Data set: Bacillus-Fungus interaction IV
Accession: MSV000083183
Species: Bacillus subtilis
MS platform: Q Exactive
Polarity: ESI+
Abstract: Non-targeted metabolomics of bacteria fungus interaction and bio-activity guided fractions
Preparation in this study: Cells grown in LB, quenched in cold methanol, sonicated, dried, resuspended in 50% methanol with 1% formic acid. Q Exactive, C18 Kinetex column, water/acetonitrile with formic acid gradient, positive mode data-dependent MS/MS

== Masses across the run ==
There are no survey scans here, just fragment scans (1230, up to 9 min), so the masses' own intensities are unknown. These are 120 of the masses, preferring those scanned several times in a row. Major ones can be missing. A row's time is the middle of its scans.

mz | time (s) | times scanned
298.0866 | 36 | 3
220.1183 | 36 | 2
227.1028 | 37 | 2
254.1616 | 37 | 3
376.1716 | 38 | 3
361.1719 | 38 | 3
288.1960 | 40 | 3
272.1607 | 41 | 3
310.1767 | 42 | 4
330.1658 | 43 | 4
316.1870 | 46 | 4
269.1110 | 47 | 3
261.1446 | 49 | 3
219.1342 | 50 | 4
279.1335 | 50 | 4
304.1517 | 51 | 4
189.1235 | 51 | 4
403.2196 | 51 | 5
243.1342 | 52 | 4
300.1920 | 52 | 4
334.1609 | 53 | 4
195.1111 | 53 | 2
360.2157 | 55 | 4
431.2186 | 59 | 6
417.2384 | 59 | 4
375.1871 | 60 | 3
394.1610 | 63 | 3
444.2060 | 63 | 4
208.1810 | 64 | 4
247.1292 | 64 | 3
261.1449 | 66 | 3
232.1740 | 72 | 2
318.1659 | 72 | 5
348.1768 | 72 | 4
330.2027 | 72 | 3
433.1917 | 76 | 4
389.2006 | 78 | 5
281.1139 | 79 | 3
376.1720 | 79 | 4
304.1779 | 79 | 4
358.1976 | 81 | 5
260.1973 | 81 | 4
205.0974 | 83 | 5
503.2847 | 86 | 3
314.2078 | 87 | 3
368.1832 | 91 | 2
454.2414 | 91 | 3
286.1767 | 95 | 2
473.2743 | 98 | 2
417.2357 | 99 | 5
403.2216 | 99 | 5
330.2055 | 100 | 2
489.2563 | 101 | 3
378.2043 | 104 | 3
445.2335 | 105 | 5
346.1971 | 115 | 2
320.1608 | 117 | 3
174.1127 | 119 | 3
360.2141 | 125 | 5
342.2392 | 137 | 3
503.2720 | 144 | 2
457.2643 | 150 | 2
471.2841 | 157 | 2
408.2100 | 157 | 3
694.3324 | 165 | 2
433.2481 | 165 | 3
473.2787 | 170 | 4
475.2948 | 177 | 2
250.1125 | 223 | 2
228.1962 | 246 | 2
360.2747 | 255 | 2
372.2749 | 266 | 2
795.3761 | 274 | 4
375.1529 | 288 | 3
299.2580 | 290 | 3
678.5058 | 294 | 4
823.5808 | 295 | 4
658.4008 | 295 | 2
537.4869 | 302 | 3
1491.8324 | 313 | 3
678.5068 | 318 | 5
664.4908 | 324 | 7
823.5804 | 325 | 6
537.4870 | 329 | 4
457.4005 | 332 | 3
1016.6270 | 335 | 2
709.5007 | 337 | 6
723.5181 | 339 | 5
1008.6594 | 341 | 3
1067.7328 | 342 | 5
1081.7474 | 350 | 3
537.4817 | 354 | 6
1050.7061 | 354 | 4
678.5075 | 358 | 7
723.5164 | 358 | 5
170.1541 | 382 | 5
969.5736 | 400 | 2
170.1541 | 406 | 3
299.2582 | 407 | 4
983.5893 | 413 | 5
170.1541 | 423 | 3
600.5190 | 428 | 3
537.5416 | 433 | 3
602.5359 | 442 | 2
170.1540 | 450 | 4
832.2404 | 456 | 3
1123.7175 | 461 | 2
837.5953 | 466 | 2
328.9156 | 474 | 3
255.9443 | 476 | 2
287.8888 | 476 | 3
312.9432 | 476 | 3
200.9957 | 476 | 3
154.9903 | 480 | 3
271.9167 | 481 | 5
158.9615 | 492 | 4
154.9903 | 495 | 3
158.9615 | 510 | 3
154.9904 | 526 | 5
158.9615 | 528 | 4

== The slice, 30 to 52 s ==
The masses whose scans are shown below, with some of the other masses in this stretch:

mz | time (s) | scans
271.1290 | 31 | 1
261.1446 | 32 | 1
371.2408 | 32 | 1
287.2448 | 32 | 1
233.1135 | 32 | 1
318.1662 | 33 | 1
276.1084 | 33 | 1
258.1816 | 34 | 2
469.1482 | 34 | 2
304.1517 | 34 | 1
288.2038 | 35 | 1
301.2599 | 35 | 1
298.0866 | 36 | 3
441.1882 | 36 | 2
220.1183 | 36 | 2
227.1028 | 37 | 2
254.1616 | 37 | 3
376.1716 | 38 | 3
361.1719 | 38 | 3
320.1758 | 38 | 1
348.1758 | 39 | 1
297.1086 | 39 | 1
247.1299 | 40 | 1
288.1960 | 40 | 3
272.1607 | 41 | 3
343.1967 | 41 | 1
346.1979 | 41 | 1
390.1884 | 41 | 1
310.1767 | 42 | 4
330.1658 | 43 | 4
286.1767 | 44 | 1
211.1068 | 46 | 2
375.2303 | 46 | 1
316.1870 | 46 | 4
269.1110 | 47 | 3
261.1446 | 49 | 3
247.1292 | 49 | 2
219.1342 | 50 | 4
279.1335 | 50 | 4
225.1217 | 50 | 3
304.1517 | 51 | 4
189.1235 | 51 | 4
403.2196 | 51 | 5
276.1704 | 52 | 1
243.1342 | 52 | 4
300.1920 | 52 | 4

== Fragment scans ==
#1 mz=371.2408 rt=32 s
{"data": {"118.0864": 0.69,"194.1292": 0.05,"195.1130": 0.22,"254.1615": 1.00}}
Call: Low-mass fragments fit 118.0864 C5H12NO2+.

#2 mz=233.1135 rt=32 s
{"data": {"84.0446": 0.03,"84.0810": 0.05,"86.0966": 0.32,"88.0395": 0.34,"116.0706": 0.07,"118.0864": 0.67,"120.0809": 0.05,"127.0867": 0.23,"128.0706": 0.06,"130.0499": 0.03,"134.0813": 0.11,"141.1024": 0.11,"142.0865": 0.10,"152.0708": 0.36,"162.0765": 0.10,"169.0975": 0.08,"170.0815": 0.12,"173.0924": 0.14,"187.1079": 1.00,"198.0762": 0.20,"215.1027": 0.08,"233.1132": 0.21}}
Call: [M+H]+ of C9H16N2O5; a weak lead is Aspartyl-Valine, CC(C)C(NC(=O)C(N)CC(=O)O)C(=O)O or something close to it. Estimated probability 0.59. Likely class: Carboxylic acids and derivatives.
Ranked candidates for C9H16N2O5 [M+H]+: Aspartyl-Valine, CC(C)C(NC(=O)C(N)CC(=O)O)C(=O)O: 0.19; something else: 0.81
Peak formulas, by exact mass: 233.1132 precursor; 215.1027 C9H15N2O4+ (loss of H2O); 198.0762 C9H12NO4+ (loss of H2O + NH3); 187.1079 C8H15N2O3+ (loss of CH2O2); 173.0924 C7H13N2O3+ (loss of C2H4O2); 170.0815 C8H12NO3+ (loss of CH5NO2); 169.0975 C8H13N2O2+ (loss of CH2O2 + H2O); 162.0765 C6H12NO4+ (loss of C3H5NO); 152.0708 C8H10NO2+; 142.0865 C7H12NO2+ (loss of C2H5NO3); 141.1024 C7H13N2O+ (loss of C2H4O4); 134.0813 C5H12NO3+ (loss of C4H5NO2); 128.0706 C6H10NO2+ (loss of C3H7NO3); 127.0867 C6H11N2O+ (loss of C3H6O4); 120.0809 C8H10N+; 118.0864 C5H12NO2+ (loss of C4H5NO3); 116.0706 C5H10NO2+ (loss of C4H7NO3); 88.0395 C3H6NO2+ (loss of C6H11NO3); 86.0966 C5H12N+ (loss of C4H5NO5); 84.0810 C5H10N+ (loss of C4H7NO5)

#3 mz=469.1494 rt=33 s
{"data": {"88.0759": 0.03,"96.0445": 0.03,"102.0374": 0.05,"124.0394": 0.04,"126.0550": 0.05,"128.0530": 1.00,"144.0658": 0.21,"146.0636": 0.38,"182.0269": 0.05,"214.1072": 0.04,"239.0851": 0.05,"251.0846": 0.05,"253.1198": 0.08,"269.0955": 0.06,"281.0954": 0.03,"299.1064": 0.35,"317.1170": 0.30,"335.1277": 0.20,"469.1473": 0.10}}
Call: Low-mass fragments fit 144.0658 C6H10NO3+, 126.0550 C6H8NO2+. Tentative formulas, best first: C17H29N2O11S+ 0.28.

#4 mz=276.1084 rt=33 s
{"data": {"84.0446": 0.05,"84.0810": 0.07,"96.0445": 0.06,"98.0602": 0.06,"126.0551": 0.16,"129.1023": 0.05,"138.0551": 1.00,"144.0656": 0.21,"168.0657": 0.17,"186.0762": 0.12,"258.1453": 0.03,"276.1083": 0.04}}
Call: [M+H-H2O]+ of C11H19NO8, probably N-Acetylmuramic Acid, CC(=O)NC1C(O)OC(CO)C(O)C1OC(C)C(=O)O. Estimated probability 0.77. Likely class: Organooxygen compounds.
Ranked candidates: N-Acetylmuramic Acid, CC(=O)NC1C(O)OC(CO)C(O)C1OC(C)C(=O)O as [M+H-H2O]+: 0.77; CC(O)=NC1C2OCC(O2)C(O)C1OC(C)C(=O)O as [M+H]+: 0.13; something else: 0.10
Peak formulas, by exact mass: 276.1083 precursor; 186.0762 C8H12NO4+ (loss of C3H6O3); 168.0657 C8H10NO3+ (loss of C3H8O4); 144.0656 C6H10NO3+ (loss of C5H8O4); 138.0551 C7H8NO2+ (loss of C4H10O5); 126.0551 C6H8NO2+ (loss of C5H10O5); 98.0602 C5H8NO+ (loss of C6H10O6); 96.0445 C5H6NO+ (loss of C6H12O6); 84.0810 C5H10N+ (loss of C6H8O7); 84.0446 C4H6NO+ (loss of C7H12O6)

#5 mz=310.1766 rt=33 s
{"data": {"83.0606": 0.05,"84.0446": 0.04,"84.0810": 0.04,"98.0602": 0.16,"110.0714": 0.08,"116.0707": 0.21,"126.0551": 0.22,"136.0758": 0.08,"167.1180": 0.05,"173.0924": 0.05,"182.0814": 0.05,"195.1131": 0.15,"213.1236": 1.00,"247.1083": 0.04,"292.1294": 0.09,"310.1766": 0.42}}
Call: Likely Pro-Pro-Pro, O=C(O)C1CCCN1C(=O)C1CCCN1C(=O)C1CCCN1 or a close isomer (C15H23N3O4, [M+H]+). Estimated probability 0.77. Likely class: Polypeptides.
Peak formulas, by exact mass: 310.1766 precursor; 247.1083 C13H15N2O3+; 213.1236 C10H17N2O3+ (loss of C5H7NO); 195.1131 C10H15N2O2+ (loss of C5H9NO2); 182.0814 C9H12NO3+ (loss of C6H12N2O); 173.0924 C7H13N2O3+ (loss of C8H11NO); 167.1180 C9H15N2O+ (loss of C6H9NO3); 136.0758 C8H10NO+ (loss of C7H14N2O3); 126.0551 C6H8NO2+ (loss of C9H16N2O2); 116.0707 C5H10NO2+ (loss of C10H14N2O2); 110.0714 C5H8N3+; 98.0602 C5H8NO+; 84.0810 C5H10N+; 84.0446 C4H6NO+; 83.0606 C4H7N2+

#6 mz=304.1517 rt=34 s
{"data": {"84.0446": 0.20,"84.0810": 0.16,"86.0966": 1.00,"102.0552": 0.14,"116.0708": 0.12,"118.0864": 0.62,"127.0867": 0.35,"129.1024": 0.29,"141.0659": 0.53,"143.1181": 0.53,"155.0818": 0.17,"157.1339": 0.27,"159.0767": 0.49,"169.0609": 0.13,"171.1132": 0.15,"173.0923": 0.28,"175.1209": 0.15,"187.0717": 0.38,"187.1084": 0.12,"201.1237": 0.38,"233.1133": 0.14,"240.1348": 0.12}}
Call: C12H22N3O6+; most likely C12H21N3O6 as [M+H]+. No structure assigned. This scan alone may not settle the call. Estimated probability 0.81.
Peak formulas, by exact mass: 240.1348 C11H18N3O3+ (loss of CH2O2 + H2O); 233.1133 C9H17N2O5+ (loss of C3H5NO); 201.1237 C9H17N2O3+ (loss of C3H5NO3); 187.1084 C8H15N2O3+ (loss of C4H7NO3); 187.0717 C7H11N2O4+ (loss of C5H11NO2); 173.0923 C7H13N2O3+ (loss of C5H9NO3); 171.1132 C8H15N2O2+ (loss of C4H7NO4); 169.0609 C7H9N2O3+ (loss of C5H13NO3); 159.0767 C6H11N2O3+ (loss of C6H11NO3); 157.1339 C8H17N2O+ (loss of C4H5NO5); 155.0818 C7H11N2O2+ (loss of C5H11NO4); 143.1181 C7H15N2O+ (loss of C5H7NO5); 141.0659 C6H9N2O2+ (loss of C6H13NO4); 129.1024 C6H13N2O+ (loss of C6H9NO5); 127.0867 C6H11N2O+ (loss of C6H11NO5); 118.0864 C5H12NO2+ (loss of C7H10N2O4); 116.0708 C5H10NO2+ (loss of C7H12N2O4); 102.0552 C4H8NO2+; 86.0966 C5H12N+; 84.0810 C5H10N+; 84.0446 C4H6NO+

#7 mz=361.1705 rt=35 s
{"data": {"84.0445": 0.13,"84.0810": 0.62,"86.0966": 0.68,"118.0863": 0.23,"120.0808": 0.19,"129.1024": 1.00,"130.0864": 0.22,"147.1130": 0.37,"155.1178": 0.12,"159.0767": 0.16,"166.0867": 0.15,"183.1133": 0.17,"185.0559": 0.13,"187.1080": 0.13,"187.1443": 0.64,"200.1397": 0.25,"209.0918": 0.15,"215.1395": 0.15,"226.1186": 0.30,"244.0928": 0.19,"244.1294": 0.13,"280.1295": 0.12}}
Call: C14H25N4O7+; most likely C14H24N4O7 as [M+H]+. No structure assigned. This scan alone may not settle the call. Estimated probability 0.81.
Peak formulas, by exact mass: 280.1295 C13H18N3O4+; 244.1294 C10H18N3O4+ (loss of C4H7NO3); 244.0928 C9H14N3O5+ (loss of C5H11NO2); 226.1186 C10H16N3O3+ (loss of C4H9NO4); 215.1395 C10H19N2O3+ (loss of C4H6N2O4); 209.0918 C10H13N2O3+ (loss of C4H12N2O4); 200.1397 C9H18N3O2+ (loss of C5H7NO5); 187.1443 C9H19N2O2+ (loss of C5H6N2O5); 187.1080 C8H15N2O3+ (loss of C6H10N2O4); 185.0559 C7H9N2O4+ (loss of C7H16N2O3); 183.1133 C9H15N2O2+ (loss of C5H10N2O5); 166.0867 C9H12NO2+ (loss of C5H13N3O5); 159.0767 C6H11N2O3+; 155.1178 C8H15N2O+; 147.1130 C6H15N2O2+; 130.0864 C6H12NO2+; 129.1024 C6H13N2O+; 120.0808 C8H10N+; 118.0863 C5H12NO2+; 86.0966 C5H12N+; 84.0810 C5H10N+; 84.0445 C4H6NO+

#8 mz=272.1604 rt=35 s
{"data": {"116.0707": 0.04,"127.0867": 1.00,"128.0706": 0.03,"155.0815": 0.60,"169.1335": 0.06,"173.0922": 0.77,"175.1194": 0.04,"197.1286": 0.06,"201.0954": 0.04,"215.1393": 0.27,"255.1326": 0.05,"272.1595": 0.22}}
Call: [M+H]+ of C12H21N3O4; a weak lead is Gly-Pro-Val, CC(C)C(NC(=O)C1CCCN1C(=O)CN)C(=O)O or something close to it. Estimated probability 0.54. Likely class: Polypeptides.
Peak formulas, by exact mass: 272.1595 precursor; 215.1393 C10H19N2O3+ (loss of C2H3NO); 197.1286 C10H17N2O2+ (loss of C2H5NO2); 173.0922 C7H13N2O3+ (loss of C5H9NO); 169.1335 C9H17N2O+ (loss of C3H5NO3); 155.0815 C7H11N2O2+ (loss of C5H11NO2); 127.0867 C6H11N2O+ (loss of C6H11NO3)

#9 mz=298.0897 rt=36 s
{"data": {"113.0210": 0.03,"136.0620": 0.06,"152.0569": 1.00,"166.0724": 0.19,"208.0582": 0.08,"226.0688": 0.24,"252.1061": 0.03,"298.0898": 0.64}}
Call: Ion formula C11H17NNaO7+; adduct and structure open. This scan alone may not settle the call.

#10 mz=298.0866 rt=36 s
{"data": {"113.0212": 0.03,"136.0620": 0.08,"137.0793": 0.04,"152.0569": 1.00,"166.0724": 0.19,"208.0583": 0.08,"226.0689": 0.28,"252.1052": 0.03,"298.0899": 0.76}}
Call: Not annotated.

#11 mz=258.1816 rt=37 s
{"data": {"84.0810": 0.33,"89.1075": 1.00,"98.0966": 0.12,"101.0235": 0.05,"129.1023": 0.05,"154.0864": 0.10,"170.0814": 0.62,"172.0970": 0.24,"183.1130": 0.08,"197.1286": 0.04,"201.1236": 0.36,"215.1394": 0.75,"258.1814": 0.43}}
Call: Best ion formula, uncertain: C12H24N3O3+. Estimated probability 0.53.
Peak formulas, by exact mass: 258.1814 precursor; 215.1394 C10H19N2O3+ (loss of C2H5N); 201.1236 C9H17N2O3+ (loss of C3H7N); 197.1286 C10H17N2O2+ (loss of C2H7NO); 183.1130 C9H15N2O2+ (loss of C3H9NO); 172.0970 C8H14NO3+ (loss of C4H10N2); 170.0814 C8H12NO3+ (loss of C4H12N2); 154.0864 C8H12NO2+ (loss of C4H12N2O); 129.1023 C6H13N2O+ (loss of C6H11NO2); 101.0235 C4H5O3+ (loss of C8H19N3); 98.0966 C6H12N+ (loss of C6H12N2O3); 89.1075 C4H13N2+ (loss of C8H11NO3); 84.0810 C5H10N+ (loss of C7H14N2O3)

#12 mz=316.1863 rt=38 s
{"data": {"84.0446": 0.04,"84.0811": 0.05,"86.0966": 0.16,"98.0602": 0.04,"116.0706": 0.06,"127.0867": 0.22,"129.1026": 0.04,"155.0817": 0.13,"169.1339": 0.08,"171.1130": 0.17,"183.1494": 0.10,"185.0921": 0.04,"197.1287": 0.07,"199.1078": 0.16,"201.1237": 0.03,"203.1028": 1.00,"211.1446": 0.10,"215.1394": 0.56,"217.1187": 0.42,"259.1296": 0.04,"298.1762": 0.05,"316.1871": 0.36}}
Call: [M+H]+ of C14H25N3O5; a weak lead is Ile-Pro-Ser, CCC(C)C(N)C(=O)N1CCCC1C(=O)NC(CO)C(=O)O or something close to it. Estimated probability 0.51.
Ranked candidates for C14H25N3O5 [M+H]+: Ile-Pro-Ser, CCC(C)C(N)C(=O)N1CCCC1C(=O)NC(CO)C(=O)O: 0.14; Leu-Pro-Ser, CC(C)CC(N)C(=O)N1CCCC1C(=O)NC(CO)C(=O)O: 0.06; something else: 0.80
Peak formulas, by exact mass: 316.1871 precursor; 298.1762 C14H24N3O4+ (loss of H2O); 217.1187 C9H17N2O4+ (loss of C5H9NO); 215.1394 C10H19N2O3+ (loss of C4H7NO2); 211.1446 C11H19N2O2+ (loss of C3H7NO3); 203.1028 C8H15N2O4+ (loss of C6H11NO); 199.1078 C9H15N2O3+ (loss of C5H11NO2); 197.1287 C10H17N2O2+ (loss of C4H9NO3); 183.1494 C10H19N2O+ (loss of C4H7NO4); 171.1130 C8H15N2O2+ (loss of C6H11NO3); 169.1339 C9H17N2O+ (loss of C5H9NO4); 155.0817 C7H11N2O2+ (loss of C7H15NO3); 127.0867 C6H11N2O+ (loss of C8H15NO4); 116.0706 C5H10NO2+; 86.0966 C5H12N+; 84.0811 C5H10N+; 84.0446 C4H6NO+

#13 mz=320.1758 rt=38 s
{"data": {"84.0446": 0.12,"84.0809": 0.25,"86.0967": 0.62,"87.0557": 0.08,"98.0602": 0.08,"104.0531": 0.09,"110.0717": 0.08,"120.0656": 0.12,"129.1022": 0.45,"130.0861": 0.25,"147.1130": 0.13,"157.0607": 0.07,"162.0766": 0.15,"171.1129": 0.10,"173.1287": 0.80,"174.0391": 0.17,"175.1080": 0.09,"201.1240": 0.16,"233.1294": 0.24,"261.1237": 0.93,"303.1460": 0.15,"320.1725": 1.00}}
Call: Low-mass fragments fit 173.1287 C8H17N2O2+, 171.1129 C8H15N2O2+, 157.0607 C6H9N2O3+, 147.1130 C6H15N2O2+, 129.1022 C6H13N2O+, 120.0656 C4H10NO3+, 98.0602 C5H8NO+, 87.0557 C3H7N2O+, 86.0967 C5H12N+, 84.0809 C5H10N+, 84.0446 C4H6NO+. Commonly read as 86.0967 (leucine or isoleucine immonium), 84.0809 (lysine or pipecolate immonium), though other structures fit.

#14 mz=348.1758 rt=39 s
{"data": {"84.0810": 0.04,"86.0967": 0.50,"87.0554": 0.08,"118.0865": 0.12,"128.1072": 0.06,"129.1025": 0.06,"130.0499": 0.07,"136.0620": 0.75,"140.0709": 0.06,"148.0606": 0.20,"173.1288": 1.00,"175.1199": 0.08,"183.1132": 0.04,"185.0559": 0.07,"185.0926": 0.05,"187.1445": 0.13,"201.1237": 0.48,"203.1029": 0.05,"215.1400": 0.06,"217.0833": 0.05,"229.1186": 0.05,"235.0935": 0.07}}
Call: C14H26N3O7+; most likely C14H25N3O7 as [M+H]+. No structure assigned. Estimated probability 0.96. Likely class: Polypeptides.
Ranked candidates for C14H25N3O7 [M+H]+: Leu-Ser-Glu, CC(C)CC(N)C(=O)NC(CO)C(=O)NC(CCC(=O)O)C(=O)O: 0.17; something else: 0.83
Peak formulas, by exact mass: 235.0935 C8H15N2O6+ (loss of C6H11NO); 229.1186 C10H17N2O4+ (loss of C4H9NO3); 215.1400 C10H19N2O3+ (loss of C4H7NO4); 203.1029 C8H15N2O4+ (loss of C6H11NO3); 201.1237 C9H17N2O3+ (loss of C5H9NO4); 187.1445 C9H19N2O2+ (loss of C5H7NO5); 185.0926 C8H13N2O3+ (loss of C6H13NO4); 185.0559 C7H9N2O4+ (loss of C7H17NO3); 183.1132 C9H15N2O2+ (loss of C5H11NO5); 173.1288 C8H17N2O2+ (loss of C6H9NO5); 148.0606 C5H10NO4+; 140.0709 C7H10NO2+; 130.0499 C5H8NO3+; 129.1025 C6H13N2O+; 128.1072 C7H14NO+; 118.0865 C5H12NO2+; 87.0554 C3H7N2O+; 86.0967 C5H12N+; 84.0810 C5H10N+

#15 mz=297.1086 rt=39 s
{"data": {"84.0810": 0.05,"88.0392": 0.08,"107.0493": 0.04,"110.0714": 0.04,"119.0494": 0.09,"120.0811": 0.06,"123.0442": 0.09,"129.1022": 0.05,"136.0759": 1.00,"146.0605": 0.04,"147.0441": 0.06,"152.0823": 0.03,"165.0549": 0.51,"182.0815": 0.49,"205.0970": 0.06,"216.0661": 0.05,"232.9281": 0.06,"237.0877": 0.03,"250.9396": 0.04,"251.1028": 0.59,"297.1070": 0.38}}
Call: Likely Aspartyltyrosine, NC(CC(=O)O)C(=O)NC(Cc1ccc(O)cc1)C(=O)O or a close isomer (C13H16N2O6, [M+H]+). Estimated probability 0.70. Likely class: Carboxylic acids and derivatives.
Peak formulas, by exact mass: 297.1070 precursor; 251.1028 C12H15N2O4+ (loss of CH2O2); 216.0661 C12H10NO3+; 205.0970 C11H13N2O2+ (loss of C2H4O4); 182.0815 C9H12NO3+ (loss of C4H5NO3); 165.0549 C9H9O3+ (loss of C4H8N2O3); 147.0441 C9H7O2+ (loss of C4H10N2O4); 146.0605 C9H8NO+ (loss of C4H9NO5); 136.0759 C8H10NO+ (loss of C5H7NO5); 129.1022 C6H13N2O+ (loss of C7H4O5); 123.0442 C7H7O2+ (loss of C6H10N2O4); 120.0811 C8H10N+ (loss of C5H7NO6); 119.0494 C8H7O+ (loss of C5H10N2O5); 107.0493 C7H7O+ (loss of C6H10N2O5); 88.0392 C3H6NO2+; 84.0810 C5H10N+

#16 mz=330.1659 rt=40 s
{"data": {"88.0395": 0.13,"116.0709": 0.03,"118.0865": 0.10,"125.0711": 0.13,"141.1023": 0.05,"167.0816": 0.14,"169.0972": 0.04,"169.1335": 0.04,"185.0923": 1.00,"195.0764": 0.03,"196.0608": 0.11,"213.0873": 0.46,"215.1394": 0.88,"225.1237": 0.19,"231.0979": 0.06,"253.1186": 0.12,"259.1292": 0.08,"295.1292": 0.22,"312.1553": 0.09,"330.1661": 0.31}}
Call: Comes out with scan 14, and the two masses fit one molecule, C14H25N3O7, as [M+H]+ there and [M+H-H2O]+ here. Going by this scan only: Likely Asp-Pro-Val, CC(C)C(NC(=O)C1CCCN1C(=O)C(N)CC(=O)O)C(=O)O or a close isomer (C14H23N3O6, [M+H]+). Estimated probability 0.74. Likely class: Carboxylic acids and derivatives.
Peak formulas, by exact mass: 330.1661 precursor; 312.1553 C14H22N3O5+ (loss of H2O); 295.1292 C14H19N2O5+ (loss of H2O + NH3); 259.1292 C11H19N2O5+ (loss of C3H5NO); 253.1186 C12H17N2O4+ (loss of C2H7NO2); 231.0979 C9H15N2O5+ (loss of C5H9NO); 225.1237 C11H17N2O3+ (loss of C3H7NO3); 215.1394 C10H19N2O3+ (loss of C4H5NO3); 213.0873 C9H13N2O4+ (loss of C5H11NO2); 196.0608 C9H10NO4+ (loss of C5H14N2O2); 185.0923 C8H13N2O3+ (loss of C6H11NO3); 169.1335 C9H17N2O+ (loss of C5H7NO5); 167.0816 C8H11N2O2+ (loss of C6H13NO4); 141.1023 C7H13N2O+ (loss of C7H11NO5); 125.0711 C6H9N2O+; 118.0865 C5H12NO2+; 88.0395 C3H6NO2+

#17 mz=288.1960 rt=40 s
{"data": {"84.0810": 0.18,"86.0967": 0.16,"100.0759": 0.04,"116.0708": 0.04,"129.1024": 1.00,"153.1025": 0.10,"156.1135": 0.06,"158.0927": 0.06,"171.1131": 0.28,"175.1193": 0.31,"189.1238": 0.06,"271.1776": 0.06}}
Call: Low-mass fragments fit 86.0967 C5H12N+, 84.0810 C5H10N+. Commonly read as 86.0967 (leucine or isoleucine immonium), 84.0810 (lysine or pipecolate immonium), though other structures fit.

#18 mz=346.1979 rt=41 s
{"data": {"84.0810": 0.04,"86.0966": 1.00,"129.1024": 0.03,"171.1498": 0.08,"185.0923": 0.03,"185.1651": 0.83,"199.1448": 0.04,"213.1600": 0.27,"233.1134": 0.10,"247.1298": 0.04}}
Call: C15H28N3O6+; most likely C15H27N3O6 as [M+H]+. No structure assigned. Estimated probability 0.99. Likely class: Polypeptides.
Peak formulas, by exact mass: 233.1134 C9H17N2O5+ (loss of C6H11NO); 213.1600 C11H21N2O2+ (loss of C4H7NO4); 185.1651 C10H21N2O+ (loss of C5H7NO5); 171.1498 C9H19N2O+ (loss of C6H9NO5); 86.0966 C5H12N+; 84.0810 C5H10N+

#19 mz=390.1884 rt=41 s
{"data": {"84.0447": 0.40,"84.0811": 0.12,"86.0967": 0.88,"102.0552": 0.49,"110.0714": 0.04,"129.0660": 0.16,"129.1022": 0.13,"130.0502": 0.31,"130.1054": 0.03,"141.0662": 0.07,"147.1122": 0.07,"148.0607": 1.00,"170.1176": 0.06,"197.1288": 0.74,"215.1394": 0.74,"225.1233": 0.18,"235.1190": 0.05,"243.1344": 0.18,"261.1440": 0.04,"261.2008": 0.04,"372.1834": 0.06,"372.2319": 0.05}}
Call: [M+H]+ of C16H27N3O8; a weak lead is Glu-Leu-Glu, CC(C)CC(NC(=O)C(N)CCC(=O)O)C(=O)NC(CCC(=O)O)C(=O)O or something close to it. Estimated probability 0.62. Likely class: Polypeptides.
Peak formulas, by exact mass: 243.1344 C11H19N2O4+ (loss of C5H9NO4); 225.1233 C11H17N2O3+ (loss of C5H11NO5); 215.1394 C10H19N2O3+ (loss of C6H9NO5); 197.1288 C10H17N2O2+ (loss of C6H11NO6); 170.1176 C9H16NO2+; 148.0607 C5H10NO4+; 147.1122 C6H15N2O2+; 141.0662 C6H9N2O2+; 130.0502 C5H8NO3+; 129.1022 C6H13N2O+; 129.0660 C5H9N2O2+; 102.0552 C4H8NO2+; 86.0967 C5H12N+; 84.0811 C5H10N+; 84.0447 C4H6NO+

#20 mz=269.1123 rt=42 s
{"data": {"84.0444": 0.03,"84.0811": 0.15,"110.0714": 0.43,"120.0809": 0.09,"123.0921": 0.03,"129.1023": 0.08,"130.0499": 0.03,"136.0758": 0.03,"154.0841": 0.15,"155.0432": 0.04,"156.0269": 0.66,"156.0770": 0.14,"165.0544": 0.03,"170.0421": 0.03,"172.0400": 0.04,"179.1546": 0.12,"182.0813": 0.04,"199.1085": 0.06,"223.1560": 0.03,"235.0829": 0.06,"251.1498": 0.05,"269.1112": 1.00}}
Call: C10H18N2NaO5+; most likely C10H18N2O5 as [M+Na]+. No structure assigned. Estimated probability 0.70. Likely class: Carboxylic acids and derivatives.
Peak formulas, by exact mass: 269.1112 precursor; 199.1085 C9H15N2O3+ (loss of CH3NaO2); 182.0813 C9H12NO3+; 170.0421 C5H9NNaO4+ (loss of C5H9NO); 165.0544 C9H9O3+; 156.0269 C4H7NNaO4+ (loss of C6H11NO); 155.0432 C4H8N2NaO3+ (loss of C6H10O2); 154.0841 C6H13NNaO2+ (loss of C4H5NO3); 136.0758 C8H10NO+; 130.0499 C5H8NO3+ (loss of C5H10NNaO2); 129.1023 C6H13N2O+ (loss of C4H5NaO4); 123.0921 C7H11N2+ (loss of C3H7NaO5); 120.0809 C8H10N+; 84.0811 C5H10N+ (loss of C5H8NNaO5); 84.0444 C4H6NO+ (loss of C6H12NNaO4)

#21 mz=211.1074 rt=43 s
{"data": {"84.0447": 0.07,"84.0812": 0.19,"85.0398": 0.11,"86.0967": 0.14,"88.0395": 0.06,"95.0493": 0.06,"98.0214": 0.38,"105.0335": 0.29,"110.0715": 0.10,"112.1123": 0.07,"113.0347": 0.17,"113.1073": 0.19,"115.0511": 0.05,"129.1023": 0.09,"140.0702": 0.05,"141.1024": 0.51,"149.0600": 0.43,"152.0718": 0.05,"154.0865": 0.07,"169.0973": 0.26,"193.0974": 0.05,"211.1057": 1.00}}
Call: Neutral losses: H2O to 193.0974, C2H2O to 169.0973. Low-mass fragments fit 169.0973 C8H13N2O2+, 154.0865 C8H12NO2+, 141.1024 C7H13N2O+, 129.1023 C6H13N2O+, 113.1073 C6H13N2+, 113.0347 C4H5N2O2+, 112.1123 C7H14N+, 95.0493 C6H7O+, 88.0395 C3H6NO2+, 86.0967 C5H12N+, 85.0398 C3H5N2O+, 84.0812 C5H10N+, 84.0447 C4H6NO+. Commonly read as 86.0967 (leucine or isoleucine immonium), 84.0812 (lysine or pipecolate immonium), though other structures fit.

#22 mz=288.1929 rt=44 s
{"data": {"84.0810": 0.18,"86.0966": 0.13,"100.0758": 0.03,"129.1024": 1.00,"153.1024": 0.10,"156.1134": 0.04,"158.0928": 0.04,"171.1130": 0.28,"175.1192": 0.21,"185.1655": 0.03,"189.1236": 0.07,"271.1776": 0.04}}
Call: C13H26N3O4+; most likely C13H25N3O4 as [M+H]+. No structure assigned. This scan alone may not settle the call. Estimated probability 0.81.
Ranked candidates for C13H25N3O4 [M+H]+: CC(=O)NC(CCCCN)C(=O)NC(C(=O)O)C(C)C (in silico): 0.15; something else: 0.85
Peak formulas, by exact mass: 189.1236 C8H17N2O3+ (loss of C5H9NO); 171.1130 C8H15N2O2+ (loss of C5H11NO2); 158.0928 C6H12N3O2+ (loss of C7H14O2); 153.1024 C8H13N2O+ (loss of C5H13NO3); 129.1024 C6H13N2O+ (loss of C7H13NO3); 86.0966 C5H12N+; 84.0810 C5H10N+

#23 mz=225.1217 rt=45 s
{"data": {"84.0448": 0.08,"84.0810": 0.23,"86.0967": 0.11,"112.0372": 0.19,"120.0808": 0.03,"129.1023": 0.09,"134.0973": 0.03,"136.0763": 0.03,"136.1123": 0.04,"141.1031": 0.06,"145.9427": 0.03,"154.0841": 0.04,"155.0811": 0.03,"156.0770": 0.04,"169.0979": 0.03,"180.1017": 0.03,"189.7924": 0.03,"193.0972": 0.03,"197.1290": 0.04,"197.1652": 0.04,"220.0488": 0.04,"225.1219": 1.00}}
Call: C9H18N2NaO3+; most likely C9H18N2O3 as [M+Na]+. No structure assigned. Estimated probability 0.82. Likely class: Carboxylic acids and derivatives.
Ranked candidates for C9H18N2O3 [M+Na]+: Ala-Leu, CC(C)CC(NC(=O)C(C)N)C(=O)O: 0.23; Leu-ala, CC(C)CC(N)C(=O)NC(C)C(=O)O: 0.11; Ala-Ile, CCC(C)C(NC(=O)C(C)N)C(=O)O: 0.09; H-ile-ala-oh, CCC(C)C(N)C(=O)NC(C)C(=O)O: 0.08; something else: 0.49
Peak formulas, by exact mass: 225.1219 precursor; 169.0979 C8H13N2O2+; 155.0811 C7H11N2O2+; 154.0841 C6H13NNaO2+ (loss of C3H5NO); 141.1031 C7H13N2O+ (loss of C2H5NaO2); 136.1123 C9H14N+; 136.0763 C8H10NO+; 134.0973 C9H12N+; 129.1023 C6H13N2O+ (loss of C3H5NaO2); 120.0808 C8H10N+; 112.0372 C3H7NNaO2+ (loss of C6H11NO); 86.0967 C5H12N+ (loss of C4H6NNaO3); 84.0810 C5H10N+ (loss of C4H8NNaO3); 84.0448 C4H6NO+ (loss of C5H12NNaO2)

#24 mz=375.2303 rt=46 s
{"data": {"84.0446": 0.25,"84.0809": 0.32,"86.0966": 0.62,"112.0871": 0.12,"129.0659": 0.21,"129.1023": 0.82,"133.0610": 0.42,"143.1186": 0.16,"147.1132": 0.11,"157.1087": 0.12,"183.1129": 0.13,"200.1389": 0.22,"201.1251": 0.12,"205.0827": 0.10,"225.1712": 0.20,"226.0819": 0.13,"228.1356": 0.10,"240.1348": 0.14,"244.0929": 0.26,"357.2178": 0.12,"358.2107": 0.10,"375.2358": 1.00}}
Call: Low-mass fragments fit 157.1087 C6H13N4O+, 147.1132 C6H15N2O2+, 143.1186 C7H15N2O+, 129.1023 C6H13N2O+, 129.0659 C5H9N2O2+, 112.0871 C5H10N3+, 86.0966 C5H12N+, 84.0809 C5H10N+, 84.0446 C4H6NO+. Commonly read as 86.0966 (leucine or isoleucine immonium), 84.0809 (lysine or pipecolate immonium), 84.0446 (glutamate or glutamine fragment), though other structures fit.

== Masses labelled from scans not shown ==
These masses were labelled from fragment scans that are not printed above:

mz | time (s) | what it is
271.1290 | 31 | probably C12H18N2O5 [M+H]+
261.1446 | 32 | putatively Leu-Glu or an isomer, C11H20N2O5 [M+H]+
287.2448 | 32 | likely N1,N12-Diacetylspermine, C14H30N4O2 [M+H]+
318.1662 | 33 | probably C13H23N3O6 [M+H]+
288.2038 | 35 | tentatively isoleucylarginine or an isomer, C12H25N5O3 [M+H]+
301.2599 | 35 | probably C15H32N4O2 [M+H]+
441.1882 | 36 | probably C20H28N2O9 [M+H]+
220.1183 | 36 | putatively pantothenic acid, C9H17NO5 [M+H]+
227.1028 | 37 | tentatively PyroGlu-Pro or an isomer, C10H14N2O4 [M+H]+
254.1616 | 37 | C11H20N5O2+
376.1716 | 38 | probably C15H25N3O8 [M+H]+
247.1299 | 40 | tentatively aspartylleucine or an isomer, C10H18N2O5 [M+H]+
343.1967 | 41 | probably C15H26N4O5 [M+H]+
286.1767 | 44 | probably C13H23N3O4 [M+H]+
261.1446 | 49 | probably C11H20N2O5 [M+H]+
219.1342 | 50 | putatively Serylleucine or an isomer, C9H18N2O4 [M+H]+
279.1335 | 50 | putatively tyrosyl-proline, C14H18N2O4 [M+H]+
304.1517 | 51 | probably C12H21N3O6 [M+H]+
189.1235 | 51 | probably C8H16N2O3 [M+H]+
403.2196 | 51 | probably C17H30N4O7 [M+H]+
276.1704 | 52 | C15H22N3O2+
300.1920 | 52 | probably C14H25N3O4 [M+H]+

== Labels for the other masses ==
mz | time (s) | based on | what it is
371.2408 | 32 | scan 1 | no label
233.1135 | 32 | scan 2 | tentatively Aspartyl-Valine or an isomer, C9H16N2O5 [M+H]+
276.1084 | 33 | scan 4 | likely N-Acetylmuramic Acid, C11H19NO8 [M+H-H2O]+
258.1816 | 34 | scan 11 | tentatively C12H24N3O3+
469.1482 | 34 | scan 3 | no label
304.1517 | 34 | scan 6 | probably C12H21N3O6 [M+H]+
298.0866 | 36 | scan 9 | probably C11H17NNaO7+
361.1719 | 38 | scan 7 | probably C14H24N4O7 [M+H]+
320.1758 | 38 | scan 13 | no label
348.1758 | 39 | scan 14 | probably C14H25N3O7 [M+H]+
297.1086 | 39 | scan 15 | likely Aspartyltyrosine or an isomer, C13H16N2O6 [M+H]+
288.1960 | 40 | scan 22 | probably C13H25N3O4 [M+H]+
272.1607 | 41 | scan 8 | tentatively Gly-Pro-Val or an isomer, C12H21N3O4 [M+H]+
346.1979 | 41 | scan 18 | probably C15H27N3O6 [M+H]+
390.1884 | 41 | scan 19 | tentatively Glu-Leu-Glu or an isomer, C16H27N3O8 [M+H]+
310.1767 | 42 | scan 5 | likely Pro-Pro-Pro or an isomer, C15H23N3O4 [M+H]+
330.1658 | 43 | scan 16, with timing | likely Asp-Pro-Val or an isomer, C14H23N3O6 [M+H]+, though it may just be [M+H-H2O]+ of the molecule that gives 348.1758 (C14H25N3O7)
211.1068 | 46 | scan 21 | no label
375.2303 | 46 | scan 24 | no label
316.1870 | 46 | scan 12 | tentatively Ile-Pro-Ser or an isomer, C14H25N3O5 [M+H]+
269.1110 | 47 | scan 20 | probably C10H18N2O5 [M+Na]+
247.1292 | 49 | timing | probably [M+H]+ of the molecule that gives 269.1110 (C10H18N2O5)
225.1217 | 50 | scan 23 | probably C9H18N2O3 [M+Na]+
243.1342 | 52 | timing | probably [M+H-H2O]+ of the molecule that gives 261.1446 (C11H20N2O5)

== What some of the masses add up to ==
- At 47 s, 2 masses probably come from one molecule, C10H18N2O5: 269.1110 [M+Na]+ and 247.1292 [M+H]+.
- At 49 s, 2 masses probably come from one molecule, C11H20N2O5: 261.1446 [M+H]+ and 243.1342 [M+H-H2O]+.